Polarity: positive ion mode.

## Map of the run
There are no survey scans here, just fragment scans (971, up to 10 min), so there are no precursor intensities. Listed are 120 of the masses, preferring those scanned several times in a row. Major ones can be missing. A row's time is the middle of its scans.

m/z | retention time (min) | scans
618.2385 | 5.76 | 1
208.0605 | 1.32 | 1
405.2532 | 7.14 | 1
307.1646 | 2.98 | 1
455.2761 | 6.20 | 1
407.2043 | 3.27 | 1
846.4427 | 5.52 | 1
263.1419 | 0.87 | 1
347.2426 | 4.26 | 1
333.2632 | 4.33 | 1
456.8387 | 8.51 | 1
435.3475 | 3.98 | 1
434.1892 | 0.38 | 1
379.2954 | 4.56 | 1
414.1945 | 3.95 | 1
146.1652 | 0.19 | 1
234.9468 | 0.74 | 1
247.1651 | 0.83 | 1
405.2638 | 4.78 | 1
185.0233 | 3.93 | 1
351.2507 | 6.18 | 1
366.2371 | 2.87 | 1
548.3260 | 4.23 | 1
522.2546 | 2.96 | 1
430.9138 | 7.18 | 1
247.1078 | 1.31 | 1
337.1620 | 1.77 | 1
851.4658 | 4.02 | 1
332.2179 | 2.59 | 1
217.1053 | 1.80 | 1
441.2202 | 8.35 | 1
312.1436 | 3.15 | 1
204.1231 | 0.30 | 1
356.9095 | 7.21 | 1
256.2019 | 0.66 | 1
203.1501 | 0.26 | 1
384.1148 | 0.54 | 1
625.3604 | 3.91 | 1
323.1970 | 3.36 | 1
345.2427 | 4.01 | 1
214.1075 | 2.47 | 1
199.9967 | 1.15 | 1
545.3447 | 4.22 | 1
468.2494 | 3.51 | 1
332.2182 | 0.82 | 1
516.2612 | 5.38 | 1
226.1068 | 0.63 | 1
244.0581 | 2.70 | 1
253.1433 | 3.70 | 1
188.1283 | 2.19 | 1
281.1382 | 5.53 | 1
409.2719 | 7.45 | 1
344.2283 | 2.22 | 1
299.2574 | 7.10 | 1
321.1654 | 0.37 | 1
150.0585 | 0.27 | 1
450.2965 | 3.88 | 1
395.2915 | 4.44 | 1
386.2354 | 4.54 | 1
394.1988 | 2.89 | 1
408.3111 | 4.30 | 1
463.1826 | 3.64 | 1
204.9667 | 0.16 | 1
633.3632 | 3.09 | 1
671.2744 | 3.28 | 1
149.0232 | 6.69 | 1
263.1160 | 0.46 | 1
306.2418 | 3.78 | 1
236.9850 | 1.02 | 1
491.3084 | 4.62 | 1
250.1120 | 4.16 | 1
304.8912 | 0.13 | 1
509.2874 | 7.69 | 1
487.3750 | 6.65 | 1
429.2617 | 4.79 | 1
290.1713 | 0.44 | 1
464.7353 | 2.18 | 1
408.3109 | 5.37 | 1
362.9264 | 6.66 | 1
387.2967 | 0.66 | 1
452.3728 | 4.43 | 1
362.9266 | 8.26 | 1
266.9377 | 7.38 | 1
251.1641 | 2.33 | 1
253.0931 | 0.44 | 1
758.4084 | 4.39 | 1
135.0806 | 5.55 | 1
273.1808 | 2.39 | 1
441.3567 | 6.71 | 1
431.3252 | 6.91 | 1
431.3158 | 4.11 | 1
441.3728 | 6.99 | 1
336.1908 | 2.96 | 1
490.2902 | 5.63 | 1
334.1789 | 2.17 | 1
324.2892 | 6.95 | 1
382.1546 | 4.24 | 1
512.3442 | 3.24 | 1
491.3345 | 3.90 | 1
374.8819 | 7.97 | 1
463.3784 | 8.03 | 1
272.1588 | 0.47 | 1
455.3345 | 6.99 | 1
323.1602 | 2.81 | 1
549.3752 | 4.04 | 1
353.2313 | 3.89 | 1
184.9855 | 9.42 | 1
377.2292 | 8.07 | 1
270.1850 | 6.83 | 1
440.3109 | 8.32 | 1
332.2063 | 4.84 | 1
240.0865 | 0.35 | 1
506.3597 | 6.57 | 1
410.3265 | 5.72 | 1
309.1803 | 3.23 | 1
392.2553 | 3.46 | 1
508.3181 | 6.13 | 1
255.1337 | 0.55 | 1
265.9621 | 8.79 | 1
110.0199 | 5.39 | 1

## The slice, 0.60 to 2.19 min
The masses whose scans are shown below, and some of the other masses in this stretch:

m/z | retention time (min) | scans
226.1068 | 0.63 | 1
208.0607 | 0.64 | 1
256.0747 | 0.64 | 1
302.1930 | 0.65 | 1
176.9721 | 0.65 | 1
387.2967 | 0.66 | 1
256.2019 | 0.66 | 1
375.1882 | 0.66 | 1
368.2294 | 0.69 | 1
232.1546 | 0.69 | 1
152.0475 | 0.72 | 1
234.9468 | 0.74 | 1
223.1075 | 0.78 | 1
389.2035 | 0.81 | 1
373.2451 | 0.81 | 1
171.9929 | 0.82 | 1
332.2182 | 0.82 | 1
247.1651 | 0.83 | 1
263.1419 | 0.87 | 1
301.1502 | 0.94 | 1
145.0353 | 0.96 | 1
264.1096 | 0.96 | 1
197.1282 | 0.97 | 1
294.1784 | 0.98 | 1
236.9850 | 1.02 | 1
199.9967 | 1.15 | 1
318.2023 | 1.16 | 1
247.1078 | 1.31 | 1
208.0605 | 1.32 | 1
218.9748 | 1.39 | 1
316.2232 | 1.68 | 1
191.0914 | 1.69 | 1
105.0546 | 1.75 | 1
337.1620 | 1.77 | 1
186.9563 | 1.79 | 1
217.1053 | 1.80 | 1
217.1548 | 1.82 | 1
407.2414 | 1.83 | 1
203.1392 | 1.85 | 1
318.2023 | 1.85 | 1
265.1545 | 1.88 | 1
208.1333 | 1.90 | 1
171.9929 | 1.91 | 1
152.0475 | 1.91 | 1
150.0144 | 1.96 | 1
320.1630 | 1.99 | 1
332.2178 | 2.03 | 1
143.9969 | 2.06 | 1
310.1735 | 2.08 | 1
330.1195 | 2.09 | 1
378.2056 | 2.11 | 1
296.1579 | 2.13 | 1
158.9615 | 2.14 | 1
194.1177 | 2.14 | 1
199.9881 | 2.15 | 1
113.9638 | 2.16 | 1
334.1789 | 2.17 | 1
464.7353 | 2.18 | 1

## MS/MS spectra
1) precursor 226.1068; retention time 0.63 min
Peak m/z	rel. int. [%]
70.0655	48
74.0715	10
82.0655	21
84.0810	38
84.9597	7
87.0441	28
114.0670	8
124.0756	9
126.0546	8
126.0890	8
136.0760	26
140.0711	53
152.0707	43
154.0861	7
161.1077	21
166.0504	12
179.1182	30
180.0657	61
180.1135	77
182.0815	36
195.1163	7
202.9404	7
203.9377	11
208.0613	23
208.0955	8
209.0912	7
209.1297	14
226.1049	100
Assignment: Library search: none. Formula: undetermined. Mass differences fit H2O to 208.0955, C2H6O to 180.0657. Low-mass fragments fit 161.1077 C10H13N2+, 154.0861 C8H12NO2+, 152.0707 C8H10NO2+, 140.0711 C7H10NO2+, 136.0760 C8H10NO+, 124.0756 C7H10NO+, 87.0441 C4H7O2+, 84.0810 C5H10N+, 82.0655 C5H8N+, 74.0715 C2H8N3+, 70.0655 C4H8N+.

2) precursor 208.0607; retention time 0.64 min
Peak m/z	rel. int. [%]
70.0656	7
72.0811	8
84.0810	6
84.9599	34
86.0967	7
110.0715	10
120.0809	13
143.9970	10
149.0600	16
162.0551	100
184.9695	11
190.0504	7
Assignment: Probably not a sample metabolite as such: calcium adduct ion, CaC4H14N3O4+. (p = 0.60)

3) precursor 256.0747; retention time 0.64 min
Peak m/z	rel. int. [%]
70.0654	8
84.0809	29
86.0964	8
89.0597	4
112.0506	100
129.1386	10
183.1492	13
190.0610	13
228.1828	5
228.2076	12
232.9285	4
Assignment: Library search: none. Candidate ion formulas, none certain: C10H14N3O3S+, score 0.50. Under C10H14N3O3S+: peaks explained: 190.0610 C9H8N3O2+, 112.0506 C4H6N3O+, 89.0597 C4H9O2+, 84.0809 C5H10N+, 70.0654 C4H8N+.

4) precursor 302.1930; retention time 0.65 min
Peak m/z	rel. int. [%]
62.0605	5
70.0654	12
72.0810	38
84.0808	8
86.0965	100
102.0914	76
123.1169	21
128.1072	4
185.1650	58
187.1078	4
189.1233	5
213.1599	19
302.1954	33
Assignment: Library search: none. Formula: undetermined. Low-mass fragments fit 123.1169 C9H15+, 102.0914 C5H12NO+, 86.0965 C5H12N+, 84.0808 C5H10N+, 72.0810 C4H10N+, 70.0654 C4H8N+, 62.0605 C2H8NO+.

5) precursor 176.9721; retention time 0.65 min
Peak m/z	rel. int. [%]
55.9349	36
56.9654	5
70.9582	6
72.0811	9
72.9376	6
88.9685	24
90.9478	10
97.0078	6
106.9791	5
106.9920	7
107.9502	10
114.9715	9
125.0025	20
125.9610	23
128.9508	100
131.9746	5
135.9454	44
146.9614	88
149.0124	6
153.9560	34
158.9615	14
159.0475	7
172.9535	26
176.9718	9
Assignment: Reads as inorganic or metal-containing ion. (p = 0.80)

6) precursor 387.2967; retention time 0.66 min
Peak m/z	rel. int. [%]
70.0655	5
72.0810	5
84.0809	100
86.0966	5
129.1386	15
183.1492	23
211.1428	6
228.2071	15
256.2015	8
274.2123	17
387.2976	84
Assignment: C19H39N4O4+; most likely C19H38N4O4 as [M+H]+. No structure assigned. (p = 0.98).
Peaks:
  70.0655 C4H8N+
  72.0810 C4H10N+
  84.0809 C5H10N+
  86.0966 C5H12N+
  129.1386 C7H17N2+
  183.1492 C10H19N2O+
  228.2071 C12H26N3O+ (C7H13NO3 lost)
  256.2015 C13H26N3O2+ (C6H13NO2 lost)
  274.2123 C13H28N3O3+ (C6H11NO lost)
  387.2976 precursor

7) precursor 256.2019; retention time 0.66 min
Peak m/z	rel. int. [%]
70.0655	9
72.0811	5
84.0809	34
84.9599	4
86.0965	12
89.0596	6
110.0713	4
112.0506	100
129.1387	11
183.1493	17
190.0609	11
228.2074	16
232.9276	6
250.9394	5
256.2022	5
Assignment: Best ion formula, uncertain: C13H26N3O2+. This scan alone may not settle the call. (p = 0.69).
Peaks:
  70.0655 C4H8N+ (C9H18N2O2 lost)
  72.0811 C4H10N+ (C9H16N2O2 lost)
  84.0809 C5H10N+ (C8H16N2O2 lost)
  86.0965 C5H12N+ (C8H14N2O2 lost)
  110.0713 C5H8N3+ (C8H18O2 lost)
  112.0506 C4H6N3O+ (C9H20O lost)
  129.1387 C7H17N2+ (C6H9NO2 lost)
  183.1493 C10H19N2O+ (C3H7NO lost)
  228.2074 C12H26N3O+ (CO lost)
  256.2022 precursor

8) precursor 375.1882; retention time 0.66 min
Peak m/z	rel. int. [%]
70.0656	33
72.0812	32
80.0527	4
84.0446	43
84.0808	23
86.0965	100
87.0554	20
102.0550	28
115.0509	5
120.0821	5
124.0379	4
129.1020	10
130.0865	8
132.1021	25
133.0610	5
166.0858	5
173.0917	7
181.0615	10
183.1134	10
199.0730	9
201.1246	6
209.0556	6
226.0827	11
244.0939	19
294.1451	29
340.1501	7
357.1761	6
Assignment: [M+H]+ of C15H26N4O7; a weak lead is Glu-Asn-Ile, CCC(C)C(NC(=O)C(CC(N)=O)NC(=O)C(N)CCC(=O)O)C(=O)O or something close to it. (p = 0.50).
Peaks:
  70.0656 C4H8N+
  72.0812 C4H10N+
  84.0446 C4H6NO+
  84.0808 C5H10N+
  86.0965 C5H12N+
  87.0554 C3H7N2O+
  102.0550 C4H8NO2+
  115.0509 C4H7N2O2+
  129.1020 C6H13N2O+
  130.0865 C6H12NO2+
  132.1021 C6H14NO2+
  133.0610 C4H9N2O3+
  166.0858 C9H12NO2+
  173.0917 C7H13N2O3+
  181.0615 C8H9N2O3+ (C7H18N2O4 lost)
  183.1134 C9H15N2O2+ (C6H12N2O5 lost)
  226.0827 C9H12N3O4+ (C6H15NO3 lost)
  294.1451 C14H20N3O4+
  340.1501 C15H22N3O6+ (H2O + NH3 lost)
  357.1761 C15H25N4O6+ (H2O lost)

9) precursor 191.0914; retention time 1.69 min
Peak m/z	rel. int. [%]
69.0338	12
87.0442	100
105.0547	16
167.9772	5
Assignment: C8H15O5+; most likely C8H14O5 as [M+H]+. No structure assigned. (p = 0.96).
Chance of each structure for C8H14O5 [M+H]+:
  CC(O)CC(=O)OC(C)CC(=O)O, p=0.26
  not listed, p=0.74
Peaks:
  69.0338 C4H5O+ (C4H10O4 lost)
  87.0442 C4H7O2+ (C4H8O3 lost)
  105.0547 C4H9O3+ (C4H6O2 lost)

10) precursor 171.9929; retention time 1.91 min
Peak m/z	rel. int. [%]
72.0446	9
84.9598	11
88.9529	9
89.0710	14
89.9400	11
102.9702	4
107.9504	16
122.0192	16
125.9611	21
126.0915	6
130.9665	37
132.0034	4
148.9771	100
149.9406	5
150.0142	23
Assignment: Reads as inorganic or metal-containing ion. (p = 0.80)

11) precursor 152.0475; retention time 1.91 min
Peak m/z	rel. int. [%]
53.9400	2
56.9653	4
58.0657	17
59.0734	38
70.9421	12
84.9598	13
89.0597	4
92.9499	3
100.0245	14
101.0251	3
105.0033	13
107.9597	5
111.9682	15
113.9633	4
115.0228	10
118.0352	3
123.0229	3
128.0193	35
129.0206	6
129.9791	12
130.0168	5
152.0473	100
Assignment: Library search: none. Formula: undetermined. Low-mass fragments fit 89.0597 C4H9O2+, 58.0657 C3H8N+.

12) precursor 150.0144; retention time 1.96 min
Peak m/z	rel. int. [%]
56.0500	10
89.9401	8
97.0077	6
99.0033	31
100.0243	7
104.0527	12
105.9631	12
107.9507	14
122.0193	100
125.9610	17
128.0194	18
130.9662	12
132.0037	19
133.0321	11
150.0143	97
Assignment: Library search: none. Formula: undetermined. Mass differences fit H2O to 132.0037, CO to 122.0193.

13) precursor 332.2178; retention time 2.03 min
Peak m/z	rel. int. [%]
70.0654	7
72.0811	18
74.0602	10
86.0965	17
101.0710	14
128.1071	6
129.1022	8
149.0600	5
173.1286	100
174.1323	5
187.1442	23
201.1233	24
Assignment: C15H30N3O5+; most likely C15H29N3O5 as [M+H]+. No structure assigned. (p = 0.99).
Chance of each structure for C15H29N3O5 [M+H]+:
  Thr-Val-Ile, CCC(C)C(NC(=O)C(NC(=O)C(N)C(C)O)C(C)C)C(=O)O, p=0.19
  Thr-Val-Leu, CC(C)CC(NC(=O)C(NC(=O)C(N)C(C)O)C(C)C)C(=O)O, p=0.17
  not listed, p=0.64
Peaks:
  70.0654 C4H8N+
  72.0811 C4H10N+
  74.0602 C3H8NO+
  86.0965 C5H12N+
  101.0710 C4H9N2O+
  128.1071 C7H14NO+
  129.1022 C6H13N2O+
  149.0600 C9H9O2+
  173.1286 C8H17N2O2+ (C7H13NO3 lost)
  187.1442 C9H19N2O2+ (C6H11NO3 lost)
  201.1233 C9H17N2O3+ (C6H13NO2 lost)

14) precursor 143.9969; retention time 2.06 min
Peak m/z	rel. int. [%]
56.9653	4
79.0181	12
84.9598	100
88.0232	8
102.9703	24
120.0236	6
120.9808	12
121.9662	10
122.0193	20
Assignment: Reads as inorganic or metal-containing ion. (p = 0.80)

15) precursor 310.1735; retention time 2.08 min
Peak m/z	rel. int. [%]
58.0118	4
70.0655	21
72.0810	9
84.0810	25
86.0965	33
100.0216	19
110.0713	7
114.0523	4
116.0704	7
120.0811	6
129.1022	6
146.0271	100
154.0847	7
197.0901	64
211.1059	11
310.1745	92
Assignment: C13H25N3NaO4+; most likely C13H25N3O4 as [M+Na]+. No structure assigned. (p = 0.77).
Peaks:
  70.0655 C4H8N+
  72.0810 C4H10N+
  84.0810 C5H10N+
  86.0965 C5H12N+
  110.0713 C5H8N3+
  114.0523 C3H9NNaO2+ (C10H16N2O2 lost)
  116.0704 C5H10NO2+ (C8H15N2NaO2 lost)
  120.0811 C8H10N+
  129.1022 C6H13N2O+ (C7H12NNaO3 lost)
  154.0847 C6H13NNaO2+ (C7H12N2O2 lost)
  197.0901 C7H14N2NaO3+ (C6H11NO lost)
  211.1059 C8H16N2NaO3+ (C5H9NO lost)
  310.1745 precursor

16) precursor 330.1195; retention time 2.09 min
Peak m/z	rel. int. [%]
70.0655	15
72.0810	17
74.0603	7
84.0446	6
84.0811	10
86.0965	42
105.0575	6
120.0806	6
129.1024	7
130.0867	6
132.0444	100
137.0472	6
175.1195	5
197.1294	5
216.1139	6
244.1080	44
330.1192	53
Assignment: Level 4: C15H15N5O4 | [M+H]+.
Peaks:
  70.0655 C4H8N+
  72.0810 C4H10N+
  74.0603 C3H8NO+
  84.0446 C4H6NO+
  84.0811 C5H10N+
  120.0806 C8H10N+
  132.0444 C8H6NO+ (C7H10N4O3 lost)
  216.1139 C12H14N3O+ (C3H2N2O3 lost)
  244.1080 C13H14N3O2+ (C2H2N2O2 lost)
  330.1192 precursor

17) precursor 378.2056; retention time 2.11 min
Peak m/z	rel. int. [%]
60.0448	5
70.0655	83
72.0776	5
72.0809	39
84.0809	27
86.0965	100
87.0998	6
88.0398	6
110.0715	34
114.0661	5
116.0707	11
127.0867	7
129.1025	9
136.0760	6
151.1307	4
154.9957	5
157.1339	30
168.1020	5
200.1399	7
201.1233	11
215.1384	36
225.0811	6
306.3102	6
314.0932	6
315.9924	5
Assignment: C16H32N3O5S+; most likely C16H31N3O5S as [M+H]+. No structure assigned. (p = 0.74).
Chance of each structure for C16H31N3O5S [M+H]+:
  CCC(C)C(N)C(=O)NC(C(=O)NC(CCSC)C(=O)O)C(C)(C)O (in silico), p=0.11
  not listed, p=0.89
Peaks:
  60.0448 C2H6NO+
  70.0655 C4H8N+
  72.0809 C4H10N+
  84.0809 C5H10N+
  86.0965 C5H12N+
  88.0398 C3H6NO2+
  110.0715 C5H8N3+
  114.0661 C4H8N3O+
  116.0707 C5H10NO2+
  127.0867 C6H11N2O+
  129.1025 C6H13N2O+
  136.0760 C8H10NO+
  157.1339 C8H17N2O+
  168.1020 C9H14NO2+
  200.1399 C9H18N3O2+ (C7H14O3S lost)
  201.1233 C9H17N2O3+ (C7H15NO2S lost)
  215.1384 C10H19N2O3+ (C6H13NO2S lost)

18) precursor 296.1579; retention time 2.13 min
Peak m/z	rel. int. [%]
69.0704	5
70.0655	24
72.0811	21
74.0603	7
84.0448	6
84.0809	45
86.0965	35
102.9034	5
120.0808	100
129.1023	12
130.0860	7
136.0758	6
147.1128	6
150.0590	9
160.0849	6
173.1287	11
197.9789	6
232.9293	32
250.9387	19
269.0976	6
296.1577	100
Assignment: C12H23N3NaO4+; most likely C12H23N3O4 as [M+Na]+. No structure assigned. This ion alone may not settle the call. (p = 0.92).
Peaks:
  69.0704 C5H9+
  70.0655 C4H8N+
  72.0811 C4H10N+
  74.0603 C3H8NO+
  84.0448 C4H6NO+
  84.0809 C5H10N+
  86.0965 C5H12N+
  120.0808 C8H10N+
  129.1023 C6H13N2O+ (C6H10NNaO3 lost)
  130.0860 C6H12NO2+ (C6H11N2NaO2 lost)
  136.0758 C8H10NO+
  147.1128 C6H15N2O2+ (C6H8NNaO2 lost)
  160.0849 C7H11N3Na+ (C5H12O4 lost)
  173.1287 C8H17N2O2+ (C4H6NNaO2 lost)
  296.1577 precursor

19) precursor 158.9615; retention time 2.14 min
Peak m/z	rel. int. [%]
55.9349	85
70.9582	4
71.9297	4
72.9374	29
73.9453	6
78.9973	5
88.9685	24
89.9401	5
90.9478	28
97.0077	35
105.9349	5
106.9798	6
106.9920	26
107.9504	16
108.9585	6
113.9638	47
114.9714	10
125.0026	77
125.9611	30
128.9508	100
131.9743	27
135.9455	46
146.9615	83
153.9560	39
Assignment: Reads as salt cluster ion. (p = 0.80)

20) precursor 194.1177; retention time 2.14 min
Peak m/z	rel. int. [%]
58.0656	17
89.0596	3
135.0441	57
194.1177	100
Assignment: [M]+ of C11H16NO2; best candidate, uncertain: (4-carboxyphenyl)methyl-trimethylazanium, C[N+](C)(C)Cc1ccc(C(=O)O)cc1. (p = 0.58).
Chance of each structure for C11H16NO2 [M]+:
  (4-carboxyphenyl)methyl-trimethylazanium, C[N+](C)(C)Cc1ccc(C(=O)O)cc1, p=0.58
  (3-carboxyphenyl)methyl-trimethylazanium, C[N+](C)(C)Cc1cccc(C(=O)O)c1, p=0.06
  not listed, p=0.36
Peaks:
  58.0656 C3H8N+ (C8H8O2 lost)
  135.0441 C8H7O2+ (C3H9N lost)
  194.1177 precursor

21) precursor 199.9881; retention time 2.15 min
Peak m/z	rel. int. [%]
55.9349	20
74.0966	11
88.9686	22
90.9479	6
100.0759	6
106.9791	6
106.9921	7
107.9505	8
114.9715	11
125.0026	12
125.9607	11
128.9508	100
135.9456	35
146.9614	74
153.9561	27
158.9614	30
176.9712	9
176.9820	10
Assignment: Reads as inorganic or metal-containing ion. (p = 0.80)

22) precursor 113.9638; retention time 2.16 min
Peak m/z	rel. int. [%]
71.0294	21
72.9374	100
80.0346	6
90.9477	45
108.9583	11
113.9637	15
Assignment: Probably not a sample metabolite as such: iron adduct ion, FeC2H4NO+. (p = 0.97)

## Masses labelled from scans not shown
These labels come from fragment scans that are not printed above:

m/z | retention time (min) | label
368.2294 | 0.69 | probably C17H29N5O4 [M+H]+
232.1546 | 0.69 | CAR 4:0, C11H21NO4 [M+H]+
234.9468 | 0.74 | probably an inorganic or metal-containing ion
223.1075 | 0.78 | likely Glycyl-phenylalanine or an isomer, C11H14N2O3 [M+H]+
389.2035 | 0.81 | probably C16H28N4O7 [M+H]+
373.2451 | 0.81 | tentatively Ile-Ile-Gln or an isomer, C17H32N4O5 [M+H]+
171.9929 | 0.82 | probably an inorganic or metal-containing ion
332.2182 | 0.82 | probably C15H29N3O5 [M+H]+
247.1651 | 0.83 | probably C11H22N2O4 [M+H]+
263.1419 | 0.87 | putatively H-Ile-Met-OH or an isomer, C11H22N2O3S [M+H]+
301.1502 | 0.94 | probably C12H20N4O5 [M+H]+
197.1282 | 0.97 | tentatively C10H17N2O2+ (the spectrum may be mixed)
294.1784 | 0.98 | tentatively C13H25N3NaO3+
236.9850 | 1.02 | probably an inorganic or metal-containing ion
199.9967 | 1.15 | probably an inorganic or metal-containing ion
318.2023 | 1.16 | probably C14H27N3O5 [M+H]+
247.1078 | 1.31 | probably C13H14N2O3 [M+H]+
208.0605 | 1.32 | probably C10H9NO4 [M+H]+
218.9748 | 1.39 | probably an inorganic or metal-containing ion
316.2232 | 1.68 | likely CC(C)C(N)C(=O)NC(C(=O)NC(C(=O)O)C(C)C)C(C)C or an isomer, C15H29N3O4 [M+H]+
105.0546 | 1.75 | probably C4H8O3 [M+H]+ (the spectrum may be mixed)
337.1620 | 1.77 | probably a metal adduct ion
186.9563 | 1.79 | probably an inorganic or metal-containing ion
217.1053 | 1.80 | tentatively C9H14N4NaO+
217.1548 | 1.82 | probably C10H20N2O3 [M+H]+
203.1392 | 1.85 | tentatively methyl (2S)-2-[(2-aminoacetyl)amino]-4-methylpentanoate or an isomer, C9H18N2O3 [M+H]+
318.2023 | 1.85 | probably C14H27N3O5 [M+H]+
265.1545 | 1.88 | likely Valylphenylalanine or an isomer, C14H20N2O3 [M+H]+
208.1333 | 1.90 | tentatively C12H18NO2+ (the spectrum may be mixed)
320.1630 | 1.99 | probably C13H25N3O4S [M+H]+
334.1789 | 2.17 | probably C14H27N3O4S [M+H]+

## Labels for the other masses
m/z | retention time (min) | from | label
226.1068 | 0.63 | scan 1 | unassigned
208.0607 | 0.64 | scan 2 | probably a calcium adduct ion
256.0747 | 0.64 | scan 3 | unassigned
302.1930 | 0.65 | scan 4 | unassigned
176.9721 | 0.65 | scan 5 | probably an inorganic or metal-containing ion
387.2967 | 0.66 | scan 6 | probably C19H38N4O4 [M+H]+
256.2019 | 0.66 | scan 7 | tentatively C13H26N3O2+
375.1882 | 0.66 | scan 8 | tentatively Glu-Asn-Ile or an isomer, C15H26N4O7 [M+H]+
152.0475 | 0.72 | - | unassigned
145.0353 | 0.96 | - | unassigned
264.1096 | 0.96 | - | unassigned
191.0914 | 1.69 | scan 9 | probably C8H14O5 [M+H]+
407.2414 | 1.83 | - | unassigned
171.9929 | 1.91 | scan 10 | probably an inorganic or metal-containing ion
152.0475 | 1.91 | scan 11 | unassigned
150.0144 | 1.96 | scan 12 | unassigned
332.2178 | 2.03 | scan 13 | probably C15H29N3O5 [M+H]+
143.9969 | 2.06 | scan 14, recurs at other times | probably an inorganic or metal-containing ion (perhaps background, or a peak's tail)
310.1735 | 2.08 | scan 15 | probably C13H25N3O4 [M+Na]+
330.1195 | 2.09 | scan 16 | probably C15H15N5O4 [M+H]+
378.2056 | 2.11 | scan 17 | probably C16H31N3O5S [M+H]+
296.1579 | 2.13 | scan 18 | probably C12H23N3O4 [M+Na]+
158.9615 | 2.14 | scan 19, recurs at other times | probably a salt cluster ion (perhaps background, or a peak's tail)
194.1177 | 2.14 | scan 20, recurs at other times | tentatively (4-carboxyphenyl)methyl-trimethylazanium, C11H16NO2 [M]+, usually a lab contaminant (perhaps background, or a peak's tail)
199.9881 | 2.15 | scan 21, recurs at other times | probably an inorganic or metal-containing ion (perhaps background, or a peak's tail)
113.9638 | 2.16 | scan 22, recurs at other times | probably an iron adduct ion (perhaps background, or a peak's tail)
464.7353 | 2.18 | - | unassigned